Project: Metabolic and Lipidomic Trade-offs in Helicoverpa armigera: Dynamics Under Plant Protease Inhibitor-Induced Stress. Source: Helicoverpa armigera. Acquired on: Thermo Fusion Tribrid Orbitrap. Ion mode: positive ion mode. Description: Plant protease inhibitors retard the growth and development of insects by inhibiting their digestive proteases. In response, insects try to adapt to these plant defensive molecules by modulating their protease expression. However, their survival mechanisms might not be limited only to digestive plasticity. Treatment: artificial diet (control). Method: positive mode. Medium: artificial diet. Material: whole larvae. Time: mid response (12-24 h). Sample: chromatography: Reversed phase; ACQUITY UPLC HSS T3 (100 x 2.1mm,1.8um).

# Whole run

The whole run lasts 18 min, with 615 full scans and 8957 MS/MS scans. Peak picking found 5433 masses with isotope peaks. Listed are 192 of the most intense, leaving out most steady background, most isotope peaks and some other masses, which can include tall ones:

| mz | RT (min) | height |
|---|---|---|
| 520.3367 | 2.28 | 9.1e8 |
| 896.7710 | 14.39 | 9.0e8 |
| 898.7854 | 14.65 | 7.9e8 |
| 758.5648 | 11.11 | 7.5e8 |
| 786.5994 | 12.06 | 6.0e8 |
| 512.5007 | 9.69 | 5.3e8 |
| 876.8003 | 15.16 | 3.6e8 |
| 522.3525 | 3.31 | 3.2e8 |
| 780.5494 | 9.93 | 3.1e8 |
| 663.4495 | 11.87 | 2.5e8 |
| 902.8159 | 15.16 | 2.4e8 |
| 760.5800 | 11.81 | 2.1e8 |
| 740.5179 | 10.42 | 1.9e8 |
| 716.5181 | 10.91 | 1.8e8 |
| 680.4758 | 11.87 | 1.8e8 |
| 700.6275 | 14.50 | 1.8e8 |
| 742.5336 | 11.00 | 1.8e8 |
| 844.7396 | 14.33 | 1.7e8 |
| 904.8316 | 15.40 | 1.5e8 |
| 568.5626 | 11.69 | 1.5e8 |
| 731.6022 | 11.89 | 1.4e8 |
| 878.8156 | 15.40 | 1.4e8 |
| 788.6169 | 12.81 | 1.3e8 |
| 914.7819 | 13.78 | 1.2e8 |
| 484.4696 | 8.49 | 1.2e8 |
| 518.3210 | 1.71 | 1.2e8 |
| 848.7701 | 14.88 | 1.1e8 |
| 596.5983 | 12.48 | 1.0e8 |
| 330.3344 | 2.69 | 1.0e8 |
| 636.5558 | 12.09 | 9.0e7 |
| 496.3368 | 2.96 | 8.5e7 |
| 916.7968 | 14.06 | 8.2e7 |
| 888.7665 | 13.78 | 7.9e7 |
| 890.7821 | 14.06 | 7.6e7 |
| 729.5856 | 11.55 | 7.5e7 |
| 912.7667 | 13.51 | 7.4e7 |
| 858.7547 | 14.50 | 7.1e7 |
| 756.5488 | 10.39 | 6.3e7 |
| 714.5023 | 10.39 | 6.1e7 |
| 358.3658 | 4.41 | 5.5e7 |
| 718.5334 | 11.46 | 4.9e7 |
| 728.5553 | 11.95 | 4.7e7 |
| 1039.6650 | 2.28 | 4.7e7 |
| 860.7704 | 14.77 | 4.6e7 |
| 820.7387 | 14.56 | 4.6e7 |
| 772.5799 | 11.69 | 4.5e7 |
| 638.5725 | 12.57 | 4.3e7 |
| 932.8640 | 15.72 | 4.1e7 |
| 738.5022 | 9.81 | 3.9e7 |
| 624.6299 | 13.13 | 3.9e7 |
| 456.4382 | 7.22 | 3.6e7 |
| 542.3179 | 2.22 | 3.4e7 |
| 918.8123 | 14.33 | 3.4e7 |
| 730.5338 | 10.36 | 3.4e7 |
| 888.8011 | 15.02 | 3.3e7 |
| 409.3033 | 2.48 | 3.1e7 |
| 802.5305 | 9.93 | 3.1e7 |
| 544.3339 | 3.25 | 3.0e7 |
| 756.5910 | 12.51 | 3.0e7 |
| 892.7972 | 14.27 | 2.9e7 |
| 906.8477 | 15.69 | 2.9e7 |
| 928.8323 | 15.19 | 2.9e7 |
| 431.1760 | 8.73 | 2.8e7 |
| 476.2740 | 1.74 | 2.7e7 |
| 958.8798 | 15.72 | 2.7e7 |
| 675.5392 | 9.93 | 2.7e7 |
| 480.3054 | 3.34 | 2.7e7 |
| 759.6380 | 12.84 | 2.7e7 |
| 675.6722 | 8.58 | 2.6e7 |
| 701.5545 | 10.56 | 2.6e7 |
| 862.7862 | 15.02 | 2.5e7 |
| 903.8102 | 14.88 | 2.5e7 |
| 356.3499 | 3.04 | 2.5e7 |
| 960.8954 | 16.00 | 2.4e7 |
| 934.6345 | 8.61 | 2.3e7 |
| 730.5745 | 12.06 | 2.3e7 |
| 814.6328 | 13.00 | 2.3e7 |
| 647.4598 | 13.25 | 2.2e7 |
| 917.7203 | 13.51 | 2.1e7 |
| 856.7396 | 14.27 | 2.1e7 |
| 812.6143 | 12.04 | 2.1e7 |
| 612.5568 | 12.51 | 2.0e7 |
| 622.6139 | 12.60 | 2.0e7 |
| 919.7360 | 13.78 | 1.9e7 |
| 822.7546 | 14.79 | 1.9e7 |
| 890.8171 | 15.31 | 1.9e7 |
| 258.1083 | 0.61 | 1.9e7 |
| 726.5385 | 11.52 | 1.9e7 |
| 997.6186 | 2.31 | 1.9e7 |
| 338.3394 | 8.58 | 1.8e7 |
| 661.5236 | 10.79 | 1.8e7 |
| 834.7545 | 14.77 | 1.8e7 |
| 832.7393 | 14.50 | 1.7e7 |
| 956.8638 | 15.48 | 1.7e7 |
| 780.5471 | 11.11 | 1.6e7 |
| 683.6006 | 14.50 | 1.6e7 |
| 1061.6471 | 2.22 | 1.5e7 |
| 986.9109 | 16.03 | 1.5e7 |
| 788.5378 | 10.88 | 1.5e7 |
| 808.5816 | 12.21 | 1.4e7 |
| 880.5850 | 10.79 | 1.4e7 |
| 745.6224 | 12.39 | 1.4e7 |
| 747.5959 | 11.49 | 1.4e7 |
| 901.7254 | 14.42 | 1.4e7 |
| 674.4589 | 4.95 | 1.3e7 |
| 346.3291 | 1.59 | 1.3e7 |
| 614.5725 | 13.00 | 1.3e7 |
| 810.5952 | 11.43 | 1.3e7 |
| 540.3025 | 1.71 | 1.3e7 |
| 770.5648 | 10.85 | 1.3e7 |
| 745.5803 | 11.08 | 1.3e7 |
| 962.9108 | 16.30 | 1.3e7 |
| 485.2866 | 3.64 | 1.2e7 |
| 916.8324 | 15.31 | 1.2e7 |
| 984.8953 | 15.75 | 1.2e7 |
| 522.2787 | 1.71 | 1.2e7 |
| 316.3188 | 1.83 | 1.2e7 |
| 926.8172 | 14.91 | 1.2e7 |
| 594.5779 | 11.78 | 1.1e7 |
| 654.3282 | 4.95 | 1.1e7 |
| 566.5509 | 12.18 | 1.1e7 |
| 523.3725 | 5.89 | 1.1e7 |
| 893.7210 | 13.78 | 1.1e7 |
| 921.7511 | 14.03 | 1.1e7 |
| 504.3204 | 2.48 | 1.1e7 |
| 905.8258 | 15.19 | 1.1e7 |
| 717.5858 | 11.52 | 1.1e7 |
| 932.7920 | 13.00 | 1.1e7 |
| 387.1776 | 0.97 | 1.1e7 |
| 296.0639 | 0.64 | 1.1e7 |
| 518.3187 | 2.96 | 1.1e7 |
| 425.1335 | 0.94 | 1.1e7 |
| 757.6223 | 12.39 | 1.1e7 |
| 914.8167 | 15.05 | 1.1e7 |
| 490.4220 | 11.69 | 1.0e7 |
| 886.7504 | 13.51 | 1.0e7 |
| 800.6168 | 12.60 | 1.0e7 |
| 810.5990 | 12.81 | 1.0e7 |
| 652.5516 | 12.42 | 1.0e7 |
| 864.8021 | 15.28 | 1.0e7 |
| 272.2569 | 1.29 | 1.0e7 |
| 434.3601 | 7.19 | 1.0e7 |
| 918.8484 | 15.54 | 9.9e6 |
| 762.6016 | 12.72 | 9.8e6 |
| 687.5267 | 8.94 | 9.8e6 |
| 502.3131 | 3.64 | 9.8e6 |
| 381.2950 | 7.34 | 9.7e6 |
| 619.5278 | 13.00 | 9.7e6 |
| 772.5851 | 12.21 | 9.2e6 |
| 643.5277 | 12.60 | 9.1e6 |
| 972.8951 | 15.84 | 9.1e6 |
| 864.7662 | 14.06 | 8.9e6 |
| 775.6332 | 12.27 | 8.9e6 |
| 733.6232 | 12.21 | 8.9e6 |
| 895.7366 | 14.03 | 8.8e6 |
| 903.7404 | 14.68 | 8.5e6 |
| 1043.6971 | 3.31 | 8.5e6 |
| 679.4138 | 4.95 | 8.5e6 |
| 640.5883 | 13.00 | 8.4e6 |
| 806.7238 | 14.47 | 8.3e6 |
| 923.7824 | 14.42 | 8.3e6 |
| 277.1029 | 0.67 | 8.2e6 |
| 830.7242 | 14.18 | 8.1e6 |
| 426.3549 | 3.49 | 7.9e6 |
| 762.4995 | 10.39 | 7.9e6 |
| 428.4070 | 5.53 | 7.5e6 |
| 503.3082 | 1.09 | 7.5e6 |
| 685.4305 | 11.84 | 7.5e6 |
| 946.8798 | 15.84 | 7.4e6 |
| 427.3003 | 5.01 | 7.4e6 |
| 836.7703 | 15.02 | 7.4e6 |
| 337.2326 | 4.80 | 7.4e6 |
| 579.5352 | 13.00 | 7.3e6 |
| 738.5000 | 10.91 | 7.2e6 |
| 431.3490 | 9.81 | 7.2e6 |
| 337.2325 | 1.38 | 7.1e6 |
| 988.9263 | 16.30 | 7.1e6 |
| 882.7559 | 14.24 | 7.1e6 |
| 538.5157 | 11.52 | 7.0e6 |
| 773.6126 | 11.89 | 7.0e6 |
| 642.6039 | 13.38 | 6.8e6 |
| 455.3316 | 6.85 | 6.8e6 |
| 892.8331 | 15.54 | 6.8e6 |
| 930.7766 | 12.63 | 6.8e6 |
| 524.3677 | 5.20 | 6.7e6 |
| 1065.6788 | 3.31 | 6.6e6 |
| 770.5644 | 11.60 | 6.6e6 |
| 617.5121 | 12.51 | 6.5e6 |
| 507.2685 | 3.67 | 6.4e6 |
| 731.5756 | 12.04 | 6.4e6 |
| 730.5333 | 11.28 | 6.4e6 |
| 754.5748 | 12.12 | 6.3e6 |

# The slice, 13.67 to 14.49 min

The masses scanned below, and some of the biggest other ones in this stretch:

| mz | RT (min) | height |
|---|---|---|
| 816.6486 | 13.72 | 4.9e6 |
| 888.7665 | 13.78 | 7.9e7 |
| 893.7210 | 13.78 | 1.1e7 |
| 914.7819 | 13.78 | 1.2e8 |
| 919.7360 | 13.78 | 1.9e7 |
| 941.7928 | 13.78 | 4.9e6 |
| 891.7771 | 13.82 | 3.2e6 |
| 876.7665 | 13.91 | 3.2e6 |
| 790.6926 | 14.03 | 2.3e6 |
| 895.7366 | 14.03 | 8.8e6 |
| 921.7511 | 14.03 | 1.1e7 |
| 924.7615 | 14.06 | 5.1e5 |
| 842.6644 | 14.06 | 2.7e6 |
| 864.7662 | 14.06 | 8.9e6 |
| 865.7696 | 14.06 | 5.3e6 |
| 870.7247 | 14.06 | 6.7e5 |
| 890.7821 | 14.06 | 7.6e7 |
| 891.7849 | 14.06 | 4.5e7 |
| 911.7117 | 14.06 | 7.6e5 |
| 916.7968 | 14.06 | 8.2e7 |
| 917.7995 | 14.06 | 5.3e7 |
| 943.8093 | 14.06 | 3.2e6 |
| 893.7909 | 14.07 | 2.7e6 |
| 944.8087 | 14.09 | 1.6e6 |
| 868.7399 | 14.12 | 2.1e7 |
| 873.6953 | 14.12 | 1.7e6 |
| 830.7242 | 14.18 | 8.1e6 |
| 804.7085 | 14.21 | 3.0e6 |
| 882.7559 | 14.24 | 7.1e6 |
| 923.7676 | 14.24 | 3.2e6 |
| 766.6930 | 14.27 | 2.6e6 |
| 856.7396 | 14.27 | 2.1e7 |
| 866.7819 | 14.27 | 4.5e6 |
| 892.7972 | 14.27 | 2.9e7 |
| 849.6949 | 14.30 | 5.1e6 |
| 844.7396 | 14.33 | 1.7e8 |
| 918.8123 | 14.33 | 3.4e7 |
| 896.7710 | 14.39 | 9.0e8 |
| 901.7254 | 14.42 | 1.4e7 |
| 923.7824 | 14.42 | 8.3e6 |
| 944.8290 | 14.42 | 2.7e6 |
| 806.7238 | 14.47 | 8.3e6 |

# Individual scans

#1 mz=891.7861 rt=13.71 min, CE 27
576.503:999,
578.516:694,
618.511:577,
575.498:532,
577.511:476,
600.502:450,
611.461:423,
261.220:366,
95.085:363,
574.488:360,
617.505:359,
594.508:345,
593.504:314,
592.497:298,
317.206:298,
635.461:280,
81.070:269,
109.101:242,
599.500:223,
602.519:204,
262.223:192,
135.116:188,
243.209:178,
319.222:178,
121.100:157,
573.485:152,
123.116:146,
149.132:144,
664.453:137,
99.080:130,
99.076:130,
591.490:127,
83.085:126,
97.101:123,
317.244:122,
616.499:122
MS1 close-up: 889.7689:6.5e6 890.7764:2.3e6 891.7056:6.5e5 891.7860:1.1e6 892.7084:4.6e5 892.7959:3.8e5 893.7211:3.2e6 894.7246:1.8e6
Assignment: Ion formula C55H104NO7+; adduct and structure open. Likely class: Glycerolipids. The selected precursor is its M+1 isotope peak.

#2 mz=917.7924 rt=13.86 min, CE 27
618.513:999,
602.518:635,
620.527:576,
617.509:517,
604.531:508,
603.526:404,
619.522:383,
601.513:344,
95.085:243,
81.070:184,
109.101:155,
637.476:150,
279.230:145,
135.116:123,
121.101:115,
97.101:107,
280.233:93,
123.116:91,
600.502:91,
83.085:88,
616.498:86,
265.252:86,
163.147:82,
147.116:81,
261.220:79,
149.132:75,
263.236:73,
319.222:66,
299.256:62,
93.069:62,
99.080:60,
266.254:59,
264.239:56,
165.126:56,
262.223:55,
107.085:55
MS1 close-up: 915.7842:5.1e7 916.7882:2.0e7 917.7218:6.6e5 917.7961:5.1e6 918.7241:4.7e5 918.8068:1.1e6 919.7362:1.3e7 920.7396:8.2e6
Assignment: By mass alone: 97.101 C7H13+, 83.085 C6H11+. No confident formula. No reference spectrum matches. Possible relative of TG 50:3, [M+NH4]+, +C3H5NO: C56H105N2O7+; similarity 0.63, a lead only.

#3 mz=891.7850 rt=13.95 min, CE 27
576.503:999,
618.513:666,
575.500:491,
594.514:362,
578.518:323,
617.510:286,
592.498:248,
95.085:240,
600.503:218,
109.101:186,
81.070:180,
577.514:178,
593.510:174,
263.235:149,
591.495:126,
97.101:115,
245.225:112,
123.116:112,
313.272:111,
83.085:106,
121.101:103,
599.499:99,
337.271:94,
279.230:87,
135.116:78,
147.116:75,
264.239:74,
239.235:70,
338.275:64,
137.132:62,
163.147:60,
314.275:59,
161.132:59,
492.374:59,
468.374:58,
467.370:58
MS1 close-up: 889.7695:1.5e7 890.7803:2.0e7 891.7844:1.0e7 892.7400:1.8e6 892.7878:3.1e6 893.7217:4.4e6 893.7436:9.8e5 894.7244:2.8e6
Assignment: Best ion formula, uncertain: C55H104NO7+.

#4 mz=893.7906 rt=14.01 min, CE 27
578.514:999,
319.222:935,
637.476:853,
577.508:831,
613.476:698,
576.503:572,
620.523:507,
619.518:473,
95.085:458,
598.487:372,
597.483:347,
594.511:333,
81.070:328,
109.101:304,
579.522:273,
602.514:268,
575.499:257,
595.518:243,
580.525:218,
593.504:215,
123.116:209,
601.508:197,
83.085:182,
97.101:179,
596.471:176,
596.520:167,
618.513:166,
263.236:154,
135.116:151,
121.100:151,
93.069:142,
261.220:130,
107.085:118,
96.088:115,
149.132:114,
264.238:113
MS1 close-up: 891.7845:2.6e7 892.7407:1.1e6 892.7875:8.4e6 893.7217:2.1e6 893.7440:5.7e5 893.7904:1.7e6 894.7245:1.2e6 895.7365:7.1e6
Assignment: Ion formula C54H105N2O7+; adduct and structure open. This ion alone may not settle the call.
Peak formulas, by exact mass: 81.070 C6H9+; 83.085 C6H11+; 93.069 C7H9+; 95.085 C7H11+; 97.101 C7H13+; 107.085 C8H11+; 109.101 C8H13+; 121.100 C9H13+; 123.116 C9H15+; 135.116 C10H15+; 149.132 C11H17+; 261.220 C18H29O+; 263.236 C18H31O+; 577.508 C32H69N2O6+; 578.514 C36H68NO4+; 580.525 C36H70NO4+; 594.511 C36H68NO5+; 596.520 C36H70NO5+; 597.483 C34H65N2O6+; 613.476 C34H65N2O7+; 619.518 C34H71N2O7+; 620.523 C38H70NO5+

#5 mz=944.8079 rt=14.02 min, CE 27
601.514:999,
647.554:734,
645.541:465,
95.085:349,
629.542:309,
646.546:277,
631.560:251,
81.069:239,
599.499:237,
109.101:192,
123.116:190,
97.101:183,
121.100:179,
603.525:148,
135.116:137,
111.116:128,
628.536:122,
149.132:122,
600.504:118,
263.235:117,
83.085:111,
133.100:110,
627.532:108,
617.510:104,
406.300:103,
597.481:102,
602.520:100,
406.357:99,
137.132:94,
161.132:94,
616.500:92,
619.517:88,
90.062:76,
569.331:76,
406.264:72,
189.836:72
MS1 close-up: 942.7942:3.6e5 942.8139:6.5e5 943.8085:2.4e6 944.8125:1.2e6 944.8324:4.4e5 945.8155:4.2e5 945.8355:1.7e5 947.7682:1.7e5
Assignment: By mass alone: 111.116 C8H15+, 97.101 C7H13+, 83.085 C6H11+. No confident formula. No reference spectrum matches.

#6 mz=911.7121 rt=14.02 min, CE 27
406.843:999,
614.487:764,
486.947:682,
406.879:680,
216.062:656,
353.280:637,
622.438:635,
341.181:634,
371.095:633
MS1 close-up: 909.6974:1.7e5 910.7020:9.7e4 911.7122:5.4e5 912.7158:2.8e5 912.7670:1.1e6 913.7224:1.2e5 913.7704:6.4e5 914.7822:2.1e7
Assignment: Ion formula C55H100KO7+; adduct and structure open. This ion alone may not settle the call.

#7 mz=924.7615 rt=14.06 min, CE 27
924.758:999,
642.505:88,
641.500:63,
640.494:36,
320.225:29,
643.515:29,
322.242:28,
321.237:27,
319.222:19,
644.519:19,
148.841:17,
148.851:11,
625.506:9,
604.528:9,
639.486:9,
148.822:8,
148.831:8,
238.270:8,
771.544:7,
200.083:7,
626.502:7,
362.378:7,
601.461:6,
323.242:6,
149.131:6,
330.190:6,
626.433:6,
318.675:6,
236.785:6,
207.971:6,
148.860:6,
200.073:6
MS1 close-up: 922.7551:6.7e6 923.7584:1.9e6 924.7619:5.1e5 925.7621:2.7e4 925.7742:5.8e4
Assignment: Ion formula C56H103NNaO7+; adduct and structure open. This ion alone may not settle the call.
Peak formulas, by exact mass: 149.131 C11H17+; 626.433 C36H61NNaO6+; 639.486 C39H68NaO5+; 640.494 C38H67NNaO5+; 924.758 C56H103NNaO7+ precursor

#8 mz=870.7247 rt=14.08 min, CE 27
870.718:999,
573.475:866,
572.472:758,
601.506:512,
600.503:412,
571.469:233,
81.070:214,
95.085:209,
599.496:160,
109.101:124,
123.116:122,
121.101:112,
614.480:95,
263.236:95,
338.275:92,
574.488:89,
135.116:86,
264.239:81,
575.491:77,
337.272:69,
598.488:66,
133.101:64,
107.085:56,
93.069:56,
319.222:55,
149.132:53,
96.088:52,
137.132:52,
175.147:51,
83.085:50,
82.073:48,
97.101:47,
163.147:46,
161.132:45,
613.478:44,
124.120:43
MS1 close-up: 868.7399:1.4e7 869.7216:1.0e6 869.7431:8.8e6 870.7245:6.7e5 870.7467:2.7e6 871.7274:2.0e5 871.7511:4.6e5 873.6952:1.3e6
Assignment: By mass alone: 97.101 C7H13+, 83.085 C6H11+. No confident formula. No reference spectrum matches. The spectrum may be mixed.

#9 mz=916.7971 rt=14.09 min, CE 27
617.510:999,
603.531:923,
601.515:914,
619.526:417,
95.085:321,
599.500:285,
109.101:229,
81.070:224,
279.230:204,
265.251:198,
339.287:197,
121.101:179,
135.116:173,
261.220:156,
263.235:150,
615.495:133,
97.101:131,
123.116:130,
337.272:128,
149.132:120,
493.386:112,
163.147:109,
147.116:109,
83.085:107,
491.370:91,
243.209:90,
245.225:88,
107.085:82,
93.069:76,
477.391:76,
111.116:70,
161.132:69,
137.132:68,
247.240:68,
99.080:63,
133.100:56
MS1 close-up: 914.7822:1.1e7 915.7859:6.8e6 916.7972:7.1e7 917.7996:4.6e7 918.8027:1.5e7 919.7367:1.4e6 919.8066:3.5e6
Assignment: Best ion formula, uncertain: C57H106NO7+.
Peak formulas, by exact mass: 81.070 C6H9+; 83.085 C6H11+; 93.069 C7H9+; 95.085 C7H11+; 97.101 C7H13+; 99.080 C6H11O+; 107.085 C8H11+; 109.101 C8H13+; 111.116 C8H15+; 121.101 C9H13+; 123.116 C9H15+; 133.100 C10H13+; 135.116 C10H15+; 137.132 C10H17+; 147.116 C11H15+; 149.132 C11H17+; 161.132 C12H17+; 163.147 C12H19+; 243.209 C18H27+; 245.225 C18H29+; 247.240 C18H31+; 261.220 C18H29O+; 263.235 C18H31O+; 265.251 C18H33O+; 279.230 C18H31O2+; 337.272 C21H37O3+; 339.287 C21H39O3+; 477.391 C30H53O4+; 599.500 C39H67O4+; 601.515 C39H69O4+; 603.531 C39H71O4+; 615.495 C39H67O5+; 617.510 C39H69O5+; 619.526 C39H71O5+

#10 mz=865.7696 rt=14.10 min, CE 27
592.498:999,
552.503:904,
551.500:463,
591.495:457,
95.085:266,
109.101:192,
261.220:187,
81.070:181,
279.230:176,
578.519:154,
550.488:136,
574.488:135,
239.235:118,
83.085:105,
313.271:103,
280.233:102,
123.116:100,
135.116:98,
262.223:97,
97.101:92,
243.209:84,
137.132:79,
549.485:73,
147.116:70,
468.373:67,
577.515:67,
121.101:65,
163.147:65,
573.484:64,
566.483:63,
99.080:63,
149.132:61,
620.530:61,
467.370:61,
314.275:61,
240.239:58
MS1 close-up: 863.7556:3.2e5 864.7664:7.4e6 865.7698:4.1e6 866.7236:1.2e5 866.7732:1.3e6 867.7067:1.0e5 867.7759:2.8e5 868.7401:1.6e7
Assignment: Best ion formula, uncertain: C53H102NO7+.

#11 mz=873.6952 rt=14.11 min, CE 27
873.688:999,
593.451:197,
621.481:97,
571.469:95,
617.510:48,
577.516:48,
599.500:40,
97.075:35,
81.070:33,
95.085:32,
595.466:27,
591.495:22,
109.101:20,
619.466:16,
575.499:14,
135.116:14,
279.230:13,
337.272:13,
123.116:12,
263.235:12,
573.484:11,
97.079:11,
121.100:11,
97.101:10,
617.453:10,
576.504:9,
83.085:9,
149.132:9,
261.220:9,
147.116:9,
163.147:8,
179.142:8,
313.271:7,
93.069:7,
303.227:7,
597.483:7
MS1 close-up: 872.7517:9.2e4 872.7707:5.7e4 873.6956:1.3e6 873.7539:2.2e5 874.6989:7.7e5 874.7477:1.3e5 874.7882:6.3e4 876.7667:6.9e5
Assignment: Best ion formula, uncertain: C55H94NaO6+.
Peak formulas, by exact mass: 81.070 C6H9+; 83.085 C6H11+; 95.085 C7H11+; 97.101 C7H13+; 109.101 C8H13+; 121.100 C9H13+; 123.116 C9H15+; 135.116 C10H15+; 147.116 C11H15+; 149.132 C11H17+; 163.147 C12H19+; 617.453 C39H62NaO4+; 873.688 C55H94NaO6+ precursor

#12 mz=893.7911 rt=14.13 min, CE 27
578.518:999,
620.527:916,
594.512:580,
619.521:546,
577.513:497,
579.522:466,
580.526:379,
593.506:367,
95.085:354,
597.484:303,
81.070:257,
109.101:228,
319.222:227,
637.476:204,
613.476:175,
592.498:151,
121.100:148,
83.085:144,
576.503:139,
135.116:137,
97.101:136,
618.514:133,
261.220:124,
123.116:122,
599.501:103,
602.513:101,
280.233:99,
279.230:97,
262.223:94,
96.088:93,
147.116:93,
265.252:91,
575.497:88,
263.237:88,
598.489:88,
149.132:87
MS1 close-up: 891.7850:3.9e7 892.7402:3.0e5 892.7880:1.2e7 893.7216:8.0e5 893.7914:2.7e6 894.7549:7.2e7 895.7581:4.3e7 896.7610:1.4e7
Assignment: Ion formula C55H106NO7+; adduct and structure open. Likely class: Glycerolipids. The selected precursor is its M+1 isotope peak.

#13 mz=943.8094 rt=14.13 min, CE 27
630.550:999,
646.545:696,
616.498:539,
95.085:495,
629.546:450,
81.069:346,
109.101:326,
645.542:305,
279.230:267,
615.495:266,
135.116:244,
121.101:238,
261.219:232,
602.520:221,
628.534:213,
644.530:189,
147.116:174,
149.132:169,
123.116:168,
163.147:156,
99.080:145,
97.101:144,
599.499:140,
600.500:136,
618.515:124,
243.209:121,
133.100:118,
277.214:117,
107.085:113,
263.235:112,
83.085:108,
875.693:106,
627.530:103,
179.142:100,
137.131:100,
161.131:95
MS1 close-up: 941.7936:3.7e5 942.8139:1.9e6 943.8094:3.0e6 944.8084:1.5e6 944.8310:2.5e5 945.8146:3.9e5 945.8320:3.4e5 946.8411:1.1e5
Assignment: Best ion formula, uncertain: C58H107N2O7+. This ion alone may not settle the call.
Peak formulas, by exact mass: 81.069 C6H9+; 83.085 C6H11+; 95.085 C7H11+; 97.101 C7H13+; 99.080 C6H11O+; 107.085 C8H11+; 109.101 C8H13+; 121.101 C9H13+; 123.116 C9H15+; 133.100 C10H13+; 135.116 C10H15+; 137.131 C10H17+; 147.116 C11H15+; 149.132 C11H17+; 161.131 C12H17+; 163.147 C12H19+; 179.142 C12H19O+; 243.209 C18H27+; 261.219 C18H29O+; 263.235 C18H31O+; 277.214 C18H29O2+; 279.230 C18H31O2+; 600.500 C38H66NO4+

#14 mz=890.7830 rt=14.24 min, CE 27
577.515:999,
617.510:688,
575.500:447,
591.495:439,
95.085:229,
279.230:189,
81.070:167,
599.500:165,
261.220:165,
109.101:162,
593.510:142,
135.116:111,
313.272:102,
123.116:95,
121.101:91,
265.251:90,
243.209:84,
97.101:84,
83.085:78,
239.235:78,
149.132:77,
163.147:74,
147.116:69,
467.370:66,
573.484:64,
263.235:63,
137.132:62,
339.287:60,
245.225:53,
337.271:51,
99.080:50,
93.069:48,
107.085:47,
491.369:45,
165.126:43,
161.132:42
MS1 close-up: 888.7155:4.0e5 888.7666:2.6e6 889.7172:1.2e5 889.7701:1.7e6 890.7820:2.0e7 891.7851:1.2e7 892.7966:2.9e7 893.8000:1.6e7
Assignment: This mass peaks at the same time as that of scan 6, and together they fit one molecule, C55H100O7, as [M+K]+ there and [M+NH4]+ here. That would make the ion C55H104NO7+.
Peak formulas, by exact mass: 81.070 C6H9+; 83.085 C6H11+; 93.069 C7H9+; 95.085 C7H11+; 97.101 C7H13+; 99.080 C6H11O+; 107.085 C8H11+; 109.101 C8H13+; 121.101 C9H13+; 123.116 C9H15+; 135.116 C10H15+; 137.132 C10H17+; 147.116 C11H15+; 149.132 C11H17+; 161.132 C12H17+; 163.147 C12H19+; 165.126 C11H17O+; 239.235 C16H31O+; 243.209 C18H27+; 245.225 C18H29+; 261.220 C18H29O+; 263.235 C18H31O+; 265.251 C18H33O+; 279.230 C18H31O2+; 313.272 C19H37O3+; 337.271 C21H37O3+; 339.287 C21H39O3+; 491.369 C30H51O5+; 573.484 C37H65O4+; 575.500 C37H67O4+; 577.515 C37H69O4+; 591.495 C37H67O5+; 593.510 C37H69O5+; 617.510 C39H69O5+

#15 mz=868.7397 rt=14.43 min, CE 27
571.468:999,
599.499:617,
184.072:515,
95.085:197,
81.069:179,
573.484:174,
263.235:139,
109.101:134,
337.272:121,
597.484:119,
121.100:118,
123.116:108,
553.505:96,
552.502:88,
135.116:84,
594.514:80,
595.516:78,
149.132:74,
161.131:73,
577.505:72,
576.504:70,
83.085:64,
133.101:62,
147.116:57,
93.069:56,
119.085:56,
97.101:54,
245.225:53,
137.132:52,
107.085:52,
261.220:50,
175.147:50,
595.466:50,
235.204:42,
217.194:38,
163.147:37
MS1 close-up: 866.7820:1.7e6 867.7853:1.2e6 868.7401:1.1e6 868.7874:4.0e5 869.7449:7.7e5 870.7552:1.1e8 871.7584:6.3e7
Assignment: [M+NH4]+ of TG 52:6, C55H94O6 (rule-based lipid annotation). Only the total of carbons and double bonds is known.
Peak formulas, by exact mass: 81.069 C6H9+; 83.085 C6H11+; 93.069 C7H9+; 95.085 C7H11+; 97.101 C7H13+; 107.085 C8H11+; 109.101 C8H13+; 119.085 C9H11+; 121.100 C9H13+; 123.116 C9H15+; 133.101 C10H13+; 135.116 C10H15+; 137.132 C10H17+; 147.116 C11H15+; 149.132 C11H17+; 161.131 C12H17+; 175.147 C13H19+; 235.204 C16H27O+; 245.225 C18H29+; 261.220 C18H29O+; 263.235 C18H31O+; 337.272 C21H37O3+; 571.468 C37H63O4+; 573.484 C37H65O4+; 576.504 C40H66NO+; 595.466 C39H63O4+; 597.484 C39H65O4+; 599.499 C39H67O4+

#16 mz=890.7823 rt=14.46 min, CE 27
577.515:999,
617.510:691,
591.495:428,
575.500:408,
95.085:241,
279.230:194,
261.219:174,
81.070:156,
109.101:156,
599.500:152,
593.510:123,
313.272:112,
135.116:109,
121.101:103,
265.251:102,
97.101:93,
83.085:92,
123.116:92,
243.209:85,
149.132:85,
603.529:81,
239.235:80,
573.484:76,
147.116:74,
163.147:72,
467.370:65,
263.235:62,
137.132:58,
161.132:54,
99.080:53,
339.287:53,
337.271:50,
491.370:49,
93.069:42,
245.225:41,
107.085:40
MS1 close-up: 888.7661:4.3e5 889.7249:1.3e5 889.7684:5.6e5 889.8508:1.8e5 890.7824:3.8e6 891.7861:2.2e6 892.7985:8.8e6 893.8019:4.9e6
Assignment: This mass peaks at the same time as that of scan 6, and together they fit one molecule, C55H100O7, as [M+K]+ there and [M+NH4]+ here. The ion is then C55H104NO7+.
Peak formulas, by exact mass: 81.070 C6H9+; 83.085 C6H11+; 93.069 C7H9+; 95.085 C7H11+; 97.101 C7H13+; 99.080 C6H11O+; 109.101 C8H13+; 121.101 C9H13+; 123.116 C9H15+; 135.116 C10H15+; 137.132 C10H17+; 147.116 C11H15+; 149.132 C11H17+; 161.132 C12H17+; 163.147 C12H19+; 239.235 C16H31O+; 243.209 C18H27+; 245.225 C18H29+; 261.219 C18H29O+; 263.235 C18H31O+; 265.251 C18H33O+; 279.230 C18H31O2+; 313.272 C19H37O3+; 337.271 C21H37O3+; 339.287 C21H39O3+; 491.370 C30H51O5+; 573.484 C37H65O4+; 575.500 C37H67O4+; 577.515 C37H69O4+; 591.495 C37H67O5+; 593.510 C37H69O5+; 603.529 C39H71O4+; 617.510 C39H69O5+

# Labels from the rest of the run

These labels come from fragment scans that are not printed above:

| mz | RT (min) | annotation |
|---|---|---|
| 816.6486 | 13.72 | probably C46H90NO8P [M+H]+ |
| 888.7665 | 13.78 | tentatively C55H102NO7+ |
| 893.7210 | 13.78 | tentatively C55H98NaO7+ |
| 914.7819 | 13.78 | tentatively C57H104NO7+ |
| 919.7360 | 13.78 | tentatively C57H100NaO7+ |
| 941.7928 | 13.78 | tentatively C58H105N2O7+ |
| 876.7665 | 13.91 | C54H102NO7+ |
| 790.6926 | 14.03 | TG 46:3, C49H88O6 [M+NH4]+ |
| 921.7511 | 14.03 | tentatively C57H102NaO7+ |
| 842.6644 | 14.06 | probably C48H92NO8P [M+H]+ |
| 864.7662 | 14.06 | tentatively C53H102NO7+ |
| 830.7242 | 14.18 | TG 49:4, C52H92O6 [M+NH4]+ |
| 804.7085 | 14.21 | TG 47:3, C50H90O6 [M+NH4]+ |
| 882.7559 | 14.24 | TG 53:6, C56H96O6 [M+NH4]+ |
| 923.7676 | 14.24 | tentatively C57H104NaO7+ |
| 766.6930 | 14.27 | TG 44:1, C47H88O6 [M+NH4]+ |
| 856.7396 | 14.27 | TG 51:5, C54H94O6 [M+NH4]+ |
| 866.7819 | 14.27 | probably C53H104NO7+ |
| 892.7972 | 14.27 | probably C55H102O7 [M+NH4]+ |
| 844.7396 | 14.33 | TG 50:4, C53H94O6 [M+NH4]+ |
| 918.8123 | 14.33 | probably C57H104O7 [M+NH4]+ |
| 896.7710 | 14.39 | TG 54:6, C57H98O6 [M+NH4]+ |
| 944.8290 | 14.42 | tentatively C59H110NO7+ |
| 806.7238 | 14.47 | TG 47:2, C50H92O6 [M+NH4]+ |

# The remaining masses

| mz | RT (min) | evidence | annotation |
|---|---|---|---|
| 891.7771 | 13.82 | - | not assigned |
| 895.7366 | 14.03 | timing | probably [M+Na]+ of the molecule that gives 890.7821 (tentatively C55H100O7) |
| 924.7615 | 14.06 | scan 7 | probably C56H103NNaO7+ |
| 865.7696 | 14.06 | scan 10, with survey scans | probably an isotope peak of 864.7662 |
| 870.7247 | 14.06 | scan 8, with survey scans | probably an isotope peak of 869.7219 |
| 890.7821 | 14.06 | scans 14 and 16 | tentatively C55H104NO7+, which with 895.7366 and 911.7117 fits [M+NH4]+ of C55H100O7 |
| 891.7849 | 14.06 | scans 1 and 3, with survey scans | probably an isotope peak of 890.7821 |
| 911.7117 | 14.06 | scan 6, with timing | probably [M+K]+ of the molecule that gives 890.7821 (tentatively C55H100O7) |
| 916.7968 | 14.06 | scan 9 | tentatively C57H106NO7+ |
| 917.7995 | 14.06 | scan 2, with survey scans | probably an isotope peak of 916.7968 |
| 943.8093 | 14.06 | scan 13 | tentatively C58H107N2O7+ |
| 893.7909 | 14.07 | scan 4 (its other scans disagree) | probably C54H105N2O7+ |
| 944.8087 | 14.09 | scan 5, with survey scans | probably an isotope peak of 942.8145 |
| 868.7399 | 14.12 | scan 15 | TG 52:6, C55H94O6 [M+NH4]+ |
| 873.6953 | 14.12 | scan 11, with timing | probably [M+Na]+ of the molecule that gives 868.7399 (TG 52:6) |
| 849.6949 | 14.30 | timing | probably [M+Na]+ of the molecule that gives 844.7396 (TG 50:4) |
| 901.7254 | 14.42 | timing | probably [M+Na]+ of the molecule that gives 896.7710 (TG 54:6) |
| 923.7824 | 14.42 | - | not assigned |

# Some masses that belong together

- At 14.06 min, 3 masses probably come from one molecule, C55H100O7: 890.7821 [M+NH4]+, 895.7366 [M+Na]+ and 911.7117 [M+K]+.
- At 14.12 min, 2 masses probably come from one molecule, TG 52:6 (C55H94O6): 868.7399 [M+NH4]+ and 873.6953 [M+Na]+.
- At 14.33 min, 2 masses probably come from one molecule, TG 50:4 (C53H94O6): 844.7396 [M+NH4]+ and 849.6949 [M+Na]+.
- At 14.39 min, 2 masses probably come from one molecule, TG 54:6 (C57H98O6): 896.7710 [M+NH4]+ and 901.7254 [M+Na]+.